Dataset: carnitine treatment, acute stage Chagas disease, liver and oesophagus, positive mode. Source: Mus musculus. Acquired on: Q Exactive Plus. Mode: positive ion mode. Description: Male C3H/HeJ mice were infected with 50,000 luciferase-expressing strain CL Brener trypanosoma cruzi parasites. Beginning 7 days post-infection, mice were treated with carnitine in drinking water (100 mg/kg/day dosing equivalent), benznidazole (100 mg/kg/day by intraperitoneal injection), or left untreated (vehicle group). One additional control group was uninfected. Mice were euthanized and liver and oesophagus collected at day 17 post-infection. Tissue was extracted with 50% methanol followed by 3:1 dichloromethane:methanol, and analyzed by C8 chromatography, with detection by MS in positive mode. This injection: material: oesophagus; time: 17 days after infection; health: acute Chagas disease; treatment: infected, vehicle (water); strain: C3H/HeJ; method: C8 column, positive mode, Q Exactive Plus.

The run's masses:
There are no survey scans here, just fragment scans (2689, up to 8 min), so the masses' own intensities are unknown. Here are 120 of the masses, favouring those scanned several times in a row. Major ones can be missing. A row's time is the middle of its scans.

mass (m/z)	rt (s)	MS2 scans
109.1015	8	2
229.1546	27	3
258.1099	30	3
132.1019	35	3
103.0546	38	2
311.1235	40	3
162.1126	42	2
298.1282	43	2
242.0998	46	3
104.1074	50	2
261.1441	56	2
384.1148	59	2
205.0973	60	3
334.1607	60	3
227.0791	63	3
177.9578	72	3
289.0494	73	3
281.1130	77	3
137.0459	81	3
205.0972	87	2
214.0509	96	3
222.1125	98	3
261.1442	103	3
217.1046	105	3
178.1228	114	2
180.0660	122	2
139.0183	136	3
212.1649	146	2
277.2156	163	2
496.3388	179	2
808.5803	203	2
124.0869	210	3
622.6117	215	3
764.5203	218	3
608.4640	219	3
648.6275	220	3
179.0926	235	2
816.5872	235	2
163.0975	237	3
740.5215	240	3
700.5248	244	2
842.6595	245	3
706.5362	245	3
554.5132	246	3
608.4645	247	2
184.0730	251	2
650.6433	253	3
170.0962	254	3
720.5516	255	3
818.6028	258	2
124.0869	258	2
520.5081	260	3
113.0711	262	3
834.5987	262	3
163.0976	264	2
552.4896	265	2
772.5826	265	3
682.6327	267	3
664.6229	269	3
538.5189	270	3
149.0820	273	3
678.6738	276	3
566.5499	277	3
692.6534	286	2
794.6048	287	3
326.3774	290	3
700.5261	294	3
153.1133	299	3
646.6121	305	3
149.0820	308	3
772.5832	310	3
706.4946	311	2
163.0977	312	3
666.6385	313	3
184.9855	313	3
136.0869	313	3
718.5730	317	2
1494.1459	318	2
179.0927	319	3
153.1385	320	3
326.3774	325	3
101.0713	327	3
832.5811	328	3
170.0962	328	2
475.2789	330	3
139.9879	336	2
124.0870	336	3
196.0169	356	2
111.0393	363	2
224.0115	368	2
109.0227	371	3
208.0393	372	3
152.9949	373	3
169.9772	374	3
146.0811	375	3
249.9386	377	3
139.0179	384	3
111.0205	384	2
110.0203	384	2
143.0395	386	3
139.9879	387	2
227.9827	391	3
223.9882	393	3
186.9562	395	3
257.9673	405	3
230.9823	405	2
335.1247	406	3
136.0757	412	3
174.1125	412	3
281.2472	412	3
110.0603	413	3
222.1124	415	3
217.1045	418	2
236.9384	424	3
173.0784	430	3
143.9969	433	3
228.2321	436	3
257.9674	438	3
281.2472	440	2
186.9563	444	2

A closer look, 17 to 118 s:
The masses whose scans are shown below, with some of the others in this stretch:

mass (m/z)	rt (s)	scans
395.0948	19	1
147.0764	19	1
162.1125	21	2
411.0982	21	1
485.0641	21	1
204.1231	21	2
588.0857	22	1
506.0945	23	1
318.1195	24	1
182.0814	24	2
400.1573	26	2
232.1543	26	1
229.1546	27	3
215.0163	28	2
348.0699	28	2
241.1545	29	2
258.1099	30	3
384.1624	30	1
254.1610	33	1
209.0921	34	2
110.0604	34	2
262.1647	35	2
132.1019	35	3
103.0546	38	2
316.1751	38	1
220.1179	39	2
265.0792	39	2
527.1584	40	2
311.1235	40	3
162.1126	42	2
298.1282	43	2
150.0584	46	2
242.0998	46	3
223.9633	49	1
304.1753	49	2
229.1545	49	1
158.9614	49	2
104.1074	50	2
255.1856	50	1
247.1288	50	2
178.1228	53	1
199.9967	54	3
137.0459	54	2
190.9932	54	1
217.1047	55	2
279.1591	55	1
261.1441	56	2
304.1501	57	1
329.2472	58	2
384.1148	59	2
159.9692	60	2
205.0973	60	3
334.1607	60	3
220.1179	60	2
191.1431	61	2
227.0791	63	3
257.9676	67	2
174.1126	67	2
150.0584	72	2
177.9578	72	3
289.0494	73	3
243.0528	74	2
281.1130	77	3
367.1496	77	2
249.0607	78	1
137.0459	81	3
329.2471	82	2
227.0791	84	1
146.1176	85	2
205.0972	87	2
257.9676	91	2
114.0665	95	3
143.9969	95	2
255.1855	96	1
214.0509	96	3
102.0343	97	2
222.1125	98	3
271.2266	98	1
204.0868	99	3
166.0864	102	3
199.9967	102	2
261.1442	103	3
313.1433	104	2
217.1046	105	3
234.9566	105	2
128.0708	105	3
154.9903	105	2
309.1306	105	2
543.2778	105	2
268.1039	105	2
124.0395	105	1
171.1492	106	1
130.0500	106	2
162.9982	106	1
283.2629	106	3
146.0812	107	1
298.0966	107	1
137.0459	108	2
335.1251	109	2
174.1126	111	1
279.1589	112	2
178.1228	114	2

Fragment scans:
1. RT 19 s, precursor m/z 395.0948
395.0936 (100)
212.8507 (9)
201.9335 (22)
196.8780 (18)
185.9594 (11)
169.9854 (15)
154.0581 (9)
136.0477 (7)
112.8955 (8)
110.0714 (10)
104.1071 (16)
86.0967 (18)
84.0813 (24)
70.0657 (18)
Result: By mass alone: 110.0714 C5H8N3+, 104.1071 C5H14NO+, 86.0967 C5H12N+, 84.0813 C5H10N+, 70.0657 C4H8N+. Commonly read as 110.0714 (histidine immonium), 104.1071 (choline), 86.0967 (leucine or isoleucine immonium), though other structures fit.

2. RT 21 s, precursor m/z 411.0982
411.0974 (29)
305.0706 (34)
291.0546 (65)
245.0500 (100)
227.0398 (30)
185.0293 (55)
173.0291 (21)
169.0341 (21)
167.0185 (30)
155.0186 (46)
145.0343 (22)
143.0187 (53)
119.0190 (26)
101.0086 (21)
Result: Ranked ion formulas (unconfirmed): C19H18F3N2O3S+, score 0.30.

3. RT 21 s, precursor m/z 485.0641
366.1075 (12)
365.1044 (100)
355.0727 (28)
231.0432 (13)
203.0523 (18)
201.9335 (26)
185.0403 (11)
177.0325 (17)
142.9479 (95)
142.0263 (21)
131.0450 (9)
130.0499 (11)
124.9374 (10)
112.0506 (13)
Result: By mass alone: 130.0499 C5H8NO3+, 112.0506 C4H6N3O+.

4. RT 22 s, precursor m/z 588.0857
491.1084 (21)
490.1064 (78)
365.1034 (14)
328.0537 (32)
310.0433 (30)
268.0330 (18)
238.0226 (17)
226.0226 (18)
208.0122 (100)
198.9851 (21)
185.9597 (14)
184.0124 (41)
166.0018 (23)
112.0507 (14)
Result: By mass alone: 112.0507 C4H6N3O+.

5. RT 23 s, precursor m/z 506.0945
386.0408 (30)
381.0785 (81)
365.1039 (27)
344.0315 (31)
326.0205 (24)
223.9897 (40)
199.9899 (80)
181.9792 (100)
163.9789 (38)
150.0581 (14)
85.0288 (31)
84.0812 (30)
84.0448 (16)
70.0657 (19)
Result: By mass alone: 85.0288 C4H5O2+, 84.0812 C5H10N+, 84.0448 C4H6NO+, 70.0657 C4H8N+. Commonly read as 84.0812 (lysine or pipecolate immonium), 84.0448 (glutamate or glutamine fragment), 70.0657 (proline immonium), though other structures fit.

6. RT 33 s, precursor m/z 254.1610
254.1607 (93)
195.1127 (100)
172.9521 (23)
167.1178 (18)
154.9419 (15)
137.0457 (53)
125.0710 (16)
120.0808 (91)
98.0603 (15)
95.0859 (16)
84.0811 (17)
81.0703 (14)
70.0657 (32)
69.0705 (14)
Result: By mass alone: 120.0808 C8H10N+. Commonly read as 120.0808 (phenylalanine immonium), though other structures fit.

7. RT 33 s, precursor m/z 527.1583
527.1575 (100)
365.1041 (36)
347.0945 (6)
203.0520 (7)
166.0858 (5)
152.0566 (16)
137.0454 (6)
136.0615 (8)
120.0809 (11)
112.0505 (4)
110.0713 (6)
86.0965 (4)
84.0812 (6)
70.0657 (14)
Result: Mass differences fit C6H12O6 to 347.0945, C12H20O10 to 203.0520. By mass alone: 120.0809 C8H10N+, 112.0505 C4H6N3O+, 110.0713 C5H8N3+, 86.0965 C5H12N+, 84.0812 C5H10N+, 70.0657 C4H8N+. Commonly read as 120.0809 (phenylalanine immonium), 110.0713 (histidine immonium), 84.0812 (lysine or pipecolate immonium), though other structures fit.

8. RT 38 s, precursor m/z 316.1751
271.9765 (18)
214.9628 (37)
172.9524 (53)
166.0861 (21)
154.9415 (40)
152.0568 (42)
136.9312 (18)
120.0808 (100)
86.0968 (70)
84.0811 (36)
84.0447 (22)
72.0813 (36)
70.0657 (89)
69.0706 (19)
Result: Tentative composition C15H26NO6+. The call may need more than this one scan.
Fragment ions:
69.0706 C5H9+
70.0657 C4H8N+
72.0813 C4H10N+
84.0447 C4H6NO+
84.0811 C5H10N+
86.0968 C5H12N+
120.0808 C8H10N+ (loss of C7H16O6)
166.0861 C9H12NO2+ (loss of C6H14O4)

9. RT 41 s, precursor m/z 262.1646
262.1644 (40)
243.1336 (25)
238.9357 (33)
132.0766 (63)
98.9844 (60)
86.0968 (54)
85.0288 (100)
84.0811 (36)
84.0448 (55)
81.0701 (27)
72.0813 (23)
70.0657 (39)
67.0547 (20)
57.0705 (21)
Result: Tentative composition C12H24NO5+. A better scan would help confirm this.
Fragment ions:
57.0705 C4H9+
67.0547 C5H7+ (loss of C7H17NO5)
70.0657 C4H8N+ (loss of C8H16O5)
72.0813 C4H10N+ (loss of C8H14O5)
81.0701 C6H9+ (loss of C6H15NO5)
84.0448 C4H6NO+ (loss of C8H18O4)
84.0811 C5H10N+ (loss of C7H14O5)
85.0288 C4H5O2+ (loss of C8H19NO3)
86.0968 C5H12N+ (loss of C7H12O5)
262.1644 C12H24NO5+ (precursor)

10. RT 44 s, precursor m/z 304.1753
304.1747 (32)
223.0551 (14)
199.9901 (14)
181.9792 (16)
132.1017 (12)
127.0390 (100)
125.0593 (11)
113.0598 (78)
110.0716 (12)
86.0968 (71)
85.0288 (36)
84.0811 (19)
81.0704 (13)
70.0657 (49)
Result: Tentative composition C14H26NO6+.
Fragment ions:
70.0657 C4H8N+
81.0704 C6H9+
84.0811 C5H10N+
85.0288 C4H5O2+
86.0968 C5H12N+
113.0598 C6H9O2+ (loss of C8H17NO4)
125.0593 C7H9O2+ (loss of C7H17NO4)
127.0390 C6H7O3+ (loss of C8H19NO3)
132.1017 C6H14NO2+ (loss of C8H12O4)
304.1747 C14H26NO6+ (precursor)

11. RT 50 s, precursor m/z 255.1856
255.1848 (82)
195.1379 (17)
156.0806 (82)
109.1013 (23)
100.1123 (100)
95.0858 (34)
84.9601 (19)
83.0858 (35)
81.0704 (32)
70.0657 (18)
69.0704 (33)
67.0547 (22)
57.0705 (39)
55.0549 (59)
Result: Ranked ion formulas (unconfirmed): C17H23N2+, score 0.53. Top candidate: [M+H]+ of C17H22N2. Assuming C17H23N2+: peaks explained: 156.0806 C11H10N+, 109.1013 C8H13+, 100.1123 C6H14N+, 95.0858 C7H11+, 83.0858 C6H11+, 81.0704 C6H9+, 70.0657 C4H8N+, 69.0704 C5H9+, 67.0547 C5H7+, 57.0705 C4H9+, 55.0549 C4H7+.

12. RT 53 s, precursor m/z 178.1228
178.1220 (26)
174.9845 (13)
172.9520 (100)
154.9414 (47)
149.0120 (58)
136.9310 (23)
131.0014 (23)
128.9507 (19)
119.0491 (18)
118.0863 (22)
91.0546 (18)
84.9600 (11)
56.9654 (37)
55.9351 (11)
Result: Tentative composition C11H16NO+. Much of the strong signal is not assigned to this ion.

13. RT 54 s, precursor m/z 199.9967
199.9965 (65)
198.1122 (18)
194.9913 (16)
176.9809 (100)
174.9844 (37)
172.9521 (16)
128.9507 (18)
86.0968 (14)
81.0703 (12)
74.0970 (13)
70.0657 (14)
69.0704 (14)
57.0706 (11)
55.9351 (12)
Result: Probably not a sample metabolite as such: iron adduct ion, FeC2H9N4O2Na+.

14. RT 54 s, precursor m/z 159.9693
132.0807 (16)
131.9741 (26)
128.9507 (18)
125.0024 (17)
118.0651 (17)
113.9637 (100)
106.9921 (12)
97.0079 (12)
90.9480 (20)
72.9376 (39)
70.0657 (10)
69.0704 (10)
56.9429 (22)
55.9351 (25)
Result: Likely inorganic or metal-containing ion.

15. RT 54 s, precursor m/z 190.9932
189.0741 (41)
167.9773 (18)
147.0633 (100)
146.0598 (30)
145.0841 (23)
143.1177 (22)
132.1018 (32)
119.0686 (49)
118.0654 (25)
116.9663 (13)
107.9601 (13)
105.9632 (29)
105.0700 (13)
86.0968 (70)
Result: Likely inorganic or metal-containing ion. A better scan would help confirm this.

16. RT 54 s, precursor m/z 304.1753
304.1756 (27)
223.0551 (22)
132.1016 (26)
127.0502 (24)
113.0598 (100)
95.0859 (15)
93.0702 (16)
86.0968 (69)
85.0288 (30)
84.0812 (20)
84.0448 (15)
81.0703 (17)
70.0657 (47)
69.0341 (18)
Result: Tentative composition C14H26NO6+.
Fragment ions:
69.0341 C4H5O+
70.0657 C4H8N+
81.0703 C6H9+
84.0448 C4H6NO+
84.0812 C5H10N+
85.0288 C4H5O2+
86.0968 C5H12N+
93.0702 C7H9+
95.0859 C7H11+
113.0598 C6H9O2+ (loss of C8H17NO4)
132.1016 C6H14NO2+ (loss of C8H12O4)
304.1756 C14H26NO6+ (precursor)

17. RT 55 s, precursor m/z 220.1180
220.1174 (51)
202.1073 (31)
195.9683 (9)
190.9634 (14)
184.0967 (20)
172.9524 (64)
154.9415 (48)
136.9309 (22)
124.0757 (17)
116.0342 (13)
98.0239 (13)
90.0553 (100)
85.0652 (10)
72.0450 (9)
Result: [M+H]+ of C9H17NO5, probably pantothenic acid, CC(C)(CO)C(O)C(=O)NCCC(=O)O. Class: Organooxygen compounds.
Possible structures for C9H17NO5 [M+H]+ (probability):
85% pantothenic acid, CC(C)(CO)C(O)C(=O)NCCC(=O)O
15% something else
Fragment ions:
72.0450 C3H6NO+ (loss of C6H12O4)
85.0652 C5H9O+ (loss of C4H9NO4)
90.0553 C3H8NO2+ (loss of C6H10O3)
98.0239 C4H4NO2+
116.0342 C4H6NO3+ from *C(=O)NCCC(=O)O
124.0757 C7H10NO+
184.0967 C9H14NO3+ (loss of 2 H2O)
202.1073 C9H16NO4+ (loss of H2O)
220.1174 C9H18NO5+ (precursor)

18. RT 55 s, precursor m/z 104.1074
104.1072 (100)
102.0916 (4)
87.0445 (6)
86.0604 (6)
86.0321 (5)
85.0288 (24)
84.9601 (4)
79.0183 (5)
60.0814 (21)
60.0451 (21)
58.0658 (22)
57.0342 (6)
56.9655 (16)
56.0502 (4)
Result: Tentative composition C5H14NO+.

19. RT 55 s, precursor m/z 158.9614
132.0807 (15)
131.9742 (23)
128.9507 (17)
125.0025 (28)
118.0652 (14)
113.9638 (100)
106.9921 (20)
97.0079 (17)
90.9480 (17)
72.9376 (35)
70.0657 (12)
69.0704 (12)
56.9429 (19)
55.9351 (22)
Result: Likely salt cluster ion.

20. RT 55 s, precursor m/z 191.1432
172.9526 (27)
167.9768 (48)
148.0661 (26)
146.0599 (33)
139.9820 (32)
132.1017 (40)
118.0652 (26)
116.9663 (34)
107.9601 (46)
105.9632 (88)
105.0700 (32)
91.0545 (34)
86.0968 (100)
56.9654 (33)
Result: By mass alone: 118.0652 C8H8N+, 105.0700 C8H9+, 91.0545 C7H7+. Commonly read as 91.0545 (benzyl or tropylium), though other structures fit.

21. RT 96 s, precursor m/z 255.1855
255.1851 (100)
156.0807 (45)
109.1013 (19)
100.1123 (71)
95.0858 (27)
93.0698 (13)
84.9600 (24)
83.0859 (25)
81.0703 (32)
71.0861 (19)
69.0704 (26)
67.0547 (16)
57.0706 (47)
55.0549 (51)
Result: Ranked ion formulas (unconfirmed): C17H23N2+, score 0.56. Top candidate: [M+H]+ of C17H22N2. Assuming C17H23N2+: assigned ions: 156.0807 C11H10N+, 109.1013 C8H13+, 100.1123 C6H14N+, 95.0858 C7H11+, 93.0698 C7H9+, 83.0859 C6H11+, 81.0703 C6H9+, 71.0861 C5H11+, 69.0704 C5H9+, 67.0547 C5H7+, 57.0706 C4H9+, 55.0549 C4H7+.

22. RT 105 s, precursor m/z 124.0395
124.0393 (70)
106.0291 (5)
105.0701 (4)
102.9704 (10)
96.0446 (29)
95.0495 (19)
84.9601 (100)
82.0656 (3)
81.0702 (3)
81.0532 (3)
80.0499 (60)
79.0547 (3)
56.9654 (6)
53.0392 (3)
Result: [M+H]+ of C6H5NO2; best candidate, uncertain: nicotinic acid, O=C(O)c1cccnc1.

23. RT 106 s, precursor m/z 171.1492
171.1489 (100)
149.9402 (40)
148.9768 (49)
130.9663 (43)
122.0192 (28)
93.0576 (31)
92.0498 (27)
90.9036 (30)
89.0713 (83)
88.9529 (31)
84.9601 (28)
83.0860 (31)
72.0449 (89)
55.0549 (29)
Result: [M+H]+ of C9H18N2O; a weak lead is 3-Cyclohexyl-1,1-dimethylurea, CN(C)C(=O)NC1CCCCC1 or something close to it.

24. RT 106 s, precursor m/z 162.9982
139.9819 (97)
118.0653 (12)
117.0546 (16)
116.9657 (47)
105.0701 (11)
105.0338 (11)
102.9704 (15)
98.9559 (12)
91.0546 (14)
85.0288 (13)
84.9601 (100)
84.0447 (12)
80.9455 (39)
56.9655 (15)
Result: Likely inorganic or metal-containing ion.

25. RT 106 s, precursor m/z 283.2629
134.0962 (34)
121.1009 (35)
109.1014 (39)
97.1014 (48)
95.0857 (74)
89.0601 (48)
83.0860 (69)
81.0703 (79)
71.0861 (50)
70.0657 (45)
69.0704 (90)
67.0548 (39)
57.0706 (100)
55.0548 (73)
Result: By mass alone: 109.1014 C8H13+, 97.1014 C7H13+, 95.0857 C7H11+, 89.0601 C4H9O2+, 83.0860 C6H11+, 81.0703 C6H9+, 71.0861 C5H11+, 70.0657 C4H8N+, 69.0704 C5H9+, 67.0548 C5H7+, 57.0706 C4H9+, 55.0548 C4H7+. Commonly read as 89.0601 (polyethylene glycol unit), 70.0657 (proline immonium), though other structures fit.

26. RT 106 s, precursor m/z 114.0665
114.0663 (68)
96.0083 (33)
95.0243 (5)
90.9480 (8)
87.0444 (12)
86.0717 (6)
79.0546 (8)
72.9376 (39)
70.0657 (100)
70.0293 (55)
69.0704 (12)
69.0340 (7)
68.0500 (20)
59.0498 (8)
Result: Tentative composition C4H8N3O+.

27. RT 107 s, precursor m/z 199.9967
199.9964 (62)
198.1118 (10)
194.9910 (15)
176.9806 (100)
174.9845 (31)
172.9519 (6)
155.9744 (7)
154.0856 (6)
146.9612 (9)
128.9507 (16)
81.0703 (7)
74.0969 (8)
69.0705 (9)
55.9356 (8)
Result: Probably not a sample metabolite as such: iron adduct ion, FeC2H9N4O2Na+.

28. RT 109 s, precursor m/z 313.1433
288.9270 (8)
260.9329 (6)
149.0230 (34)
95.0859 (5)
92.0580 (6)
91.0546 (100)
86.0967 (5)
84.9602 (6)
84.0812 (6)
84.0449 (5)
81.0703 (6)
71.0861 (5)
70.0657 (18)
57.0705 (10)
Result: By mass alone: 91.0546 C7H7+, 86.0967 C5H12N+, 84.0812 C5H10N+, 84.0449 C4H6NO+, 81.0703 C6H9+, 70.0657 C4H8N+, 57.0705 C4H9+. Commonly read as 91.0546 (benzyl or tropylium), 70.0657 (proline immonium), though other structures fit.

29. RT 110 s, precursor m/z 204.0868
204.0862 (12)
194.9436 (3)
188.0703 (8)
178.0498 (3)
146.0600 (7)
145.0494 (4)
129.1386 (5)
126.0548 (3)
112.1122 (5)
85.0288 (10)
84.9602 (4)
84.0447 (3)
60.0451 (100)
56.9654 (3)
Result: Tentative composition C8H14NO5+. Another ion of the same compound would help confirm this.
Fragment ions:
60.0451 C2H6NO+ (loss of C6H8O4)
85.0288 C4H5O2+ (loss of C4H9NO3)
204.0862 C8H14NO5+ (precursor)

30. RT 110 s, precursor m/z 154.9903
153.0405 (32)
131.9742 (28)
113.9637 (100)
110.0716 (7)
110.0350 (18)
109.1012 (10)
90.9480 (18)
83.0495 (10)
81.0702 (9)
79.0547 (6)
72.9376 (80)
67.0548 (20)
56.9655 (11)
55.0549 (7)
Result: Probably not a sample metabolite as such: iron adduct ion, FeC4H7N2O+.

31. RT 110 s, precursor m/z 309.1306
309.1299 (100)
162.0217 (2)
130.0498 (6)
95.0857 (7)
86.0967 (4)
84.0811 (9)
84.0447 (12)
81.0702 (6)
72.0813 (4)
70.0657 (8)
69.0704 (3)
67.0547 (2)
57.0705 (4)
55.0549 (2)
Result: Tentative composition C12H17N6O4+. Another ion of the same compound would help confirm this.
Fragment ions:
55.0549 C4H7+
57.0705 C4H9+
67.0547 C5H7+
69.0704 C5H9+
70.0657 C4H8N+
72.0813 C4H10N+
81.0702 C6H9+
84.0447 C4H6NO+
84.0811 C5H10N+
86.0967 C5H12N+
95.0857 C7H11+
130.0498 C5H8NO3+ (loss of C7H9N5O)
309.1299 C12H17N6O4+ (precursor)

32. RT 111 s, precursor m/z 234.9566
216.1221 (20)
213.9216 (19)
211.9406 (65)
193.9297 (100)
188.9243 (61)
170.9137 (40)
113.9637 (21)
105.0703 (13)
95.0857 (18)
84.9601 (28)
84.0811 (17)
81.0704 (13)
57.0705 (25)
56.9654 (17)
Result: Likely inorganic or metal-containing ion.

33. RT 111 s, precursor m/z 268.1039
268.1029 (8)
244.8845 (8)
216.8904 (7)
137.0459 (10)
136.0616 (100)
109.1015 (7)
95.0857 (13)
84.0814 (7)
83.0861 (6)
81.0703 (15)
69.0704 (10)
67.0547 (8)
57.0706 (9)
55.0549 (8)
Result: Likely Adenosine, Nc1ncnc2c1ncn2C1OC(CO)C(O)C1O or a close isomer (C10H13N5O4, [M+H]+). Class: Purine nucleosides.
Possible structures for C10H13N5O4 [M+H]+ (probability):
37% Adenosine, Nc1ncnc2c1ncn2C1OC(CO)C(O)C1O
63% something else
Fragment ions:
55.0549 C4H7+
57.0706 C4H9+
67.0547 C5H7+
69.0704 C5H9+ (loss of C5H5N5O4)
81.0703 C6H9+ (loss of C4H5N5O4)
83.0861 C6H11+ (loss of C4H3N5O4)
84.0814 C5H10N+ (loss of C5H4N4O4)
95.0857 C7H11+ (loss of C3H3N5O4)
136.0616 C5H6N5+ (loss of C5H8O4)
137.0459 C5H5N4O+ (loss of C5H9NO3)
268.1029 C10H14N5O4+ (precursor)

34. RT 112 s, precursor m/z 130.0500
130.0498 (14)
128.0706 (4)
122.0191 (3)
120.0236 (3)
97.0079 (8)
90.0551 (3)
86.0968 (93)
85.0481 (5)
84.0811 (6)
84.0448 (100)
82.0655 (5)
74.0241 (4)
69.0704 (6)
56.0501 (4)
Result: Likely Pyroglutamic acid, O=C1CCC(C(=O)O)N1 or a close isomer (C5H7NO3, [M+H]+).
Possible structures for C5H7NO3 [M+H]+ (probability):
39% Pyroglutamic acid, O=C1CCC(C(=O)O)N1
3% 4-hydroxy-2,3-dihydro-1H-pyrrole-2-carboxylic acid, O=C(O)C1CC(O)=CN1
58% something else
Fragment ions:
84.0448 C4H6NO+ (loss of CH2O2)
130.0498 C5H8NO3+ (precursor)

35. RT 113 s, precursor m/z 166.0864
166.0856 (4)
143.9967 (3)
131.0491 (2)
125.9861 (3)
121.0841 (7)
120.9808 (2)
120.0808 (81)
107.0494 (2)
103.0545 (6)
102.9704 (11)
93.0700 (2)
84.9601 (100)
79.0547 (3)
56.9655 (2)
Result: C9H12NO2+; most likely C9H11NO2 as [M+H]+. No structure assigned. Much of the strong signal is not assigned to this ion.

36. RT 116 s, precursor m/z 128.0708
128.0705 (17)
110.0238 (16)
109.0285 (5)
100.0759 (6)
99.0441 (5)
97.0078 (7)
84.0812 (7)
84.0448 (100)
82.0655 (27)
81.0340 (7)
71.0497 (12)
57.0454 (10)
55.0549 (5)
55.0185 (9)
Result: Composition C6H10NO2+; not identified further.
Fragment ions:
55.0185 C3H3O+ (loss of C3H7NO)
55.0549 C4H7+ (loss of C2H3NO2)
71.0497 C4H7O+ (loss of C2H3NO)
81.0340 C5H5O+ (loss of CH5NO)
82.0655 C5H8N+ (loss of CH2O2)
84.0448 C4H6NO+ (loss of C2H4O)
84.0812 C5H10N+ (loss of CO2)
99.0441 C5H7O2+ (loss of CH3N)
100.0759 C5H10NO+ (loss of CO)
128.0705 C6H10NO2+ (precursor)

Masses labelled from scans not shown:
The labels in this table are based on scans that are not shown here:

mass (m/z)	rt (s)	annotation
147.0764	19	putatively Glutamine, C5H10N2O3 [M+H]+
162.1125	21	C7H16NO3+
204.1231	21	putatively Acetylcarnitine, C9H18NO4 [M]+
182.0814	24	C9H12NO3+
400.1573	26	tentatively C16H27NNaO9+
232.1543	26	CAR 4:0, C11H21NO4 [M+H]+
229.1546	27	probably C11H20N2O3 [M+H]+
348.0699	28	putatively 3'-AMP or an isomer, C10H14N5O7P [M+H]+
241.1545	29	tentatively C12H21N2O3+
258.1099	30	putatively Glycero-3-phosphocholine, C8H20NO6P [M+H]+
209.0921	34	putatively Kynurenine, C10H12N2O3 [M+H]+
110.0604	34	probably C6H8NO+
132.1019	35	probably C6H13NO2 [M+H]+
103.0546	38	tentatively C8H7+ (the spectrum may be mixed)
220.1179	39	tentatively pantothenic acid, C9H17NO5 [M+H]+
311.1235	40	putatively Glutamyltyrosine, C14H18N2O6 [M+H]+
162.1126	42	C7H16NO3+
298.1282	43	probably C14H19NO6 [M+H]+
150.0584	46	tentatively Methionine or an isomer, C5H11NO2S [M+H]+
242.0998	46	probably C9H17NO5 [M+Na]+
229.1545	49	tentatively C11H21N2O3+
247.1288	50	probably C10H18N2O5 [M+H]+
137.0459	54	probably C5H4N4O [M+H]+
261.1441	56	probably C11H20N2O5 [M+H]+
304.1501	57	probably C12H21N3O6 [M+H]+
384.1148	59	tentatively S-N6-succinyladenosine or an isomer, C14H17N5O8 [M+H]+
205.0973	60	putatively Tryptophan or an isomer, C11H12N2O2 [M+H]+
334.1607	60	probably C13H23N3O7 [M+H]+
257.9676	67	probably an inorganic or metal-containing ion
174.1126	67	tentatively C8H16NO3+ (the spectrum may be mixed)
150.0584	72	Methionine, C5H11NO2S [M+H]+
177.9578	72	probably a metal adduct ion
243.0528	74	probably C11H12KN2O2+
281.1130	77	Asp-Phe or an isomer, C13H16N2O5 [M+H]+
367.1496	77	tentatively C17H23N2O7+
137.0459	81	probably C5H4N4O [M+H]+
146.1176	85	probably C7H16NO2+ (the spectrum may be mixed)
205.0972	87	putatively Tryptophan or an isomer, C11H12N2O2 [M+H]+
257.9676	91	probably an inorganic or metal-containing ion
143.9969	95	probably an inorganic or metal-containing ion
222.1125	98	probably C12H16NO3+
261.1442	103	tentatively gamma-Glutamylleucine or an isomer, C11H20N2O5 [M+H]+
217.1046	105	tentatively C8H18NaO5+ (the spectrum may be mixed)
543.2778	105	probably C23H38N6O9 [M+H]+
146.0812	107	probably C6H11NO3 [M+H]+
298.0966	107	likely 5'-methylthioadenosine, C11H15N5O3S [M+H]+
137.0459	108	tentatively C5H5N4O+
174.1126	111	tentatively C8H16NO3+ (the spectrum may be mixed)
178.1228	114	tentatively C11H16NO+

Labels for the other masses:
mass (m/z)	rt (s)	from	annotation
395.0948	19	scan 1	no label
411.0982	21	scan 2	no label
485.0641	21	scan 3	no label
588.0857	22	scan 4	no label
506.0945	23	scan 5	no label
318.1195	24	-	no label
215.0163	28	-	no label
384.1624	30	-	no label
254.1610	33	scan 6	no label
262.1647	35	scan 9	tentatively C12H24NO5+
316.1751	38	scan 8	tentatively C15H26NO6+
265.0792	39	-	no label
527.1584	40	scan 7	no label
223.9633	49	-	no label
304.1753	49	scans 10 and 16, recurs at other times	tentatively C14H26NO6+ (perhaps background, or a peak's tail)
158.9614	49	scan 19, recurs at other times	probably a salt cluster ion (perhaps background, or a peak's tail)
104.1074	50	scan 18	tentatively C5H14NO+
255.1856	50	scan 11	no label
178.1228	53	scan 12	tentatively C11H16NO+ (the spectrum may be mixed)
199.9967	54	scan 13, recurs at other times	probably an iron adduct ion (perhaps background, or a peak's tail)
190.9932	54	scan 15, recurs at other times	probably an inorganic or metal-containing ion (perhaps background, or a peak's tail)
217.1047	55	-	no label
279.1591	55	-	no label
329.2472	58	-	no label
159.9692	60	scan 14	probably an inorganic or metal-containing ion
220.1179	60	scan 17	likely pantothenic acid, C9H17NO5 [M+H]+
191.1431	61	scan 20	no label
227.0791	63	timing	probably [M+Na]+ of the molecule that gives 205.0973 (putatively Tryptophan or an isomer)
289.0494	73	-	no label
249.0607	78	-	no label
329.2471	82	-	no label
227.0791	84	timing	probably [M+Na]+ of the molecule that gives 205.0972 (putatively Tryptophan or an isomer)
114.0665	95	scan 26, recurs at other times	tentatively C4H8N3O+ (perhaps background, or a peak's tail)
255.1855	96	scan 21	no label
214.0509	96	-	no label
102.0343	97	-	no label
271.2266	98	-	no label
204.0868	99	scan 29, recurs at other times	tentatively C8H14NO5+ (perhaps background, or a peak's tail)
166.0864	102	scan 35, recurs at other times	probably C9H11NO2 [M+H]+ (the spectrum may be mixed) (perhaps background, or a peak's tail)
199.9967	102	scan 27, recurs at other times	probably an iron adduct ion (perhaps background, or a peak's tail)
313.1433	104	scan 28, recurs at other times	no label (perhaps background, or a peak's tail)
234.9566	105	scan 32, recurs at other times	probably an inorganic or metal-containing ion (perhaps background, or a peak's tail)
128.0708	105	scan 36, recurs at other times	C6H10NO2+ (perhaps background, or a peak's tail)
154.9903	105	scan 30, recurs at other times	probably an iron adduct ion (perhaps background, or a peak's tail)
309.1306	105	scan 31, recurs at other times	tentatively C12H17N6O4+ (perhaps background, or a peak's tail)
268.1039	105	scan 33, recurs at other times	likely Adenosine or an isomer, C10H13N5O4 [M+H]+ (perhaps background, or a peak's tail)
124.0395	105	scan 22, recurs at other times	tentatively nicotinic acid, C6H5NO2 [M+H]+ (perhaps background, or a peak's tail)
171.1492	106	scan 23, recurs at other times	tentatively 3-Cyclohexyl-1,1-dimethylurea or an isomer, C9H18N2O [M+H]+ (perhaps background, or a peak's tail)
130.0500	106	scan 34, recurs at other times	likely Pyroglutamic acid or an isomer, C5H7NO3 [M+H]+ (perhaps background, or a peak's tail)
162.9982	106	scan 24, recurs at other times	probably an inorganic or metal-containing ion (perhaps background, or a peak's tail)
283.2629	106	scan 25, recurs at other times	no label (perhaps background, or a peak's tail)
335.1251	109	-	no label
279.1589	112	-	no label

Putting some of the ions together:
- At 60 s, 2 masses probably come from one molecule, putatively Tryptophan or an isomer (C11H12N2O2): 205.0973 [M+H]+ and 227.0791 [M+Na]+.
- At 87 s, 2 masses probably come from one molecule, putatively Tryptophan or an isomer (C11H12N2O2): 205.0972 [M+H]+ and 227.0791 [M+Na]+.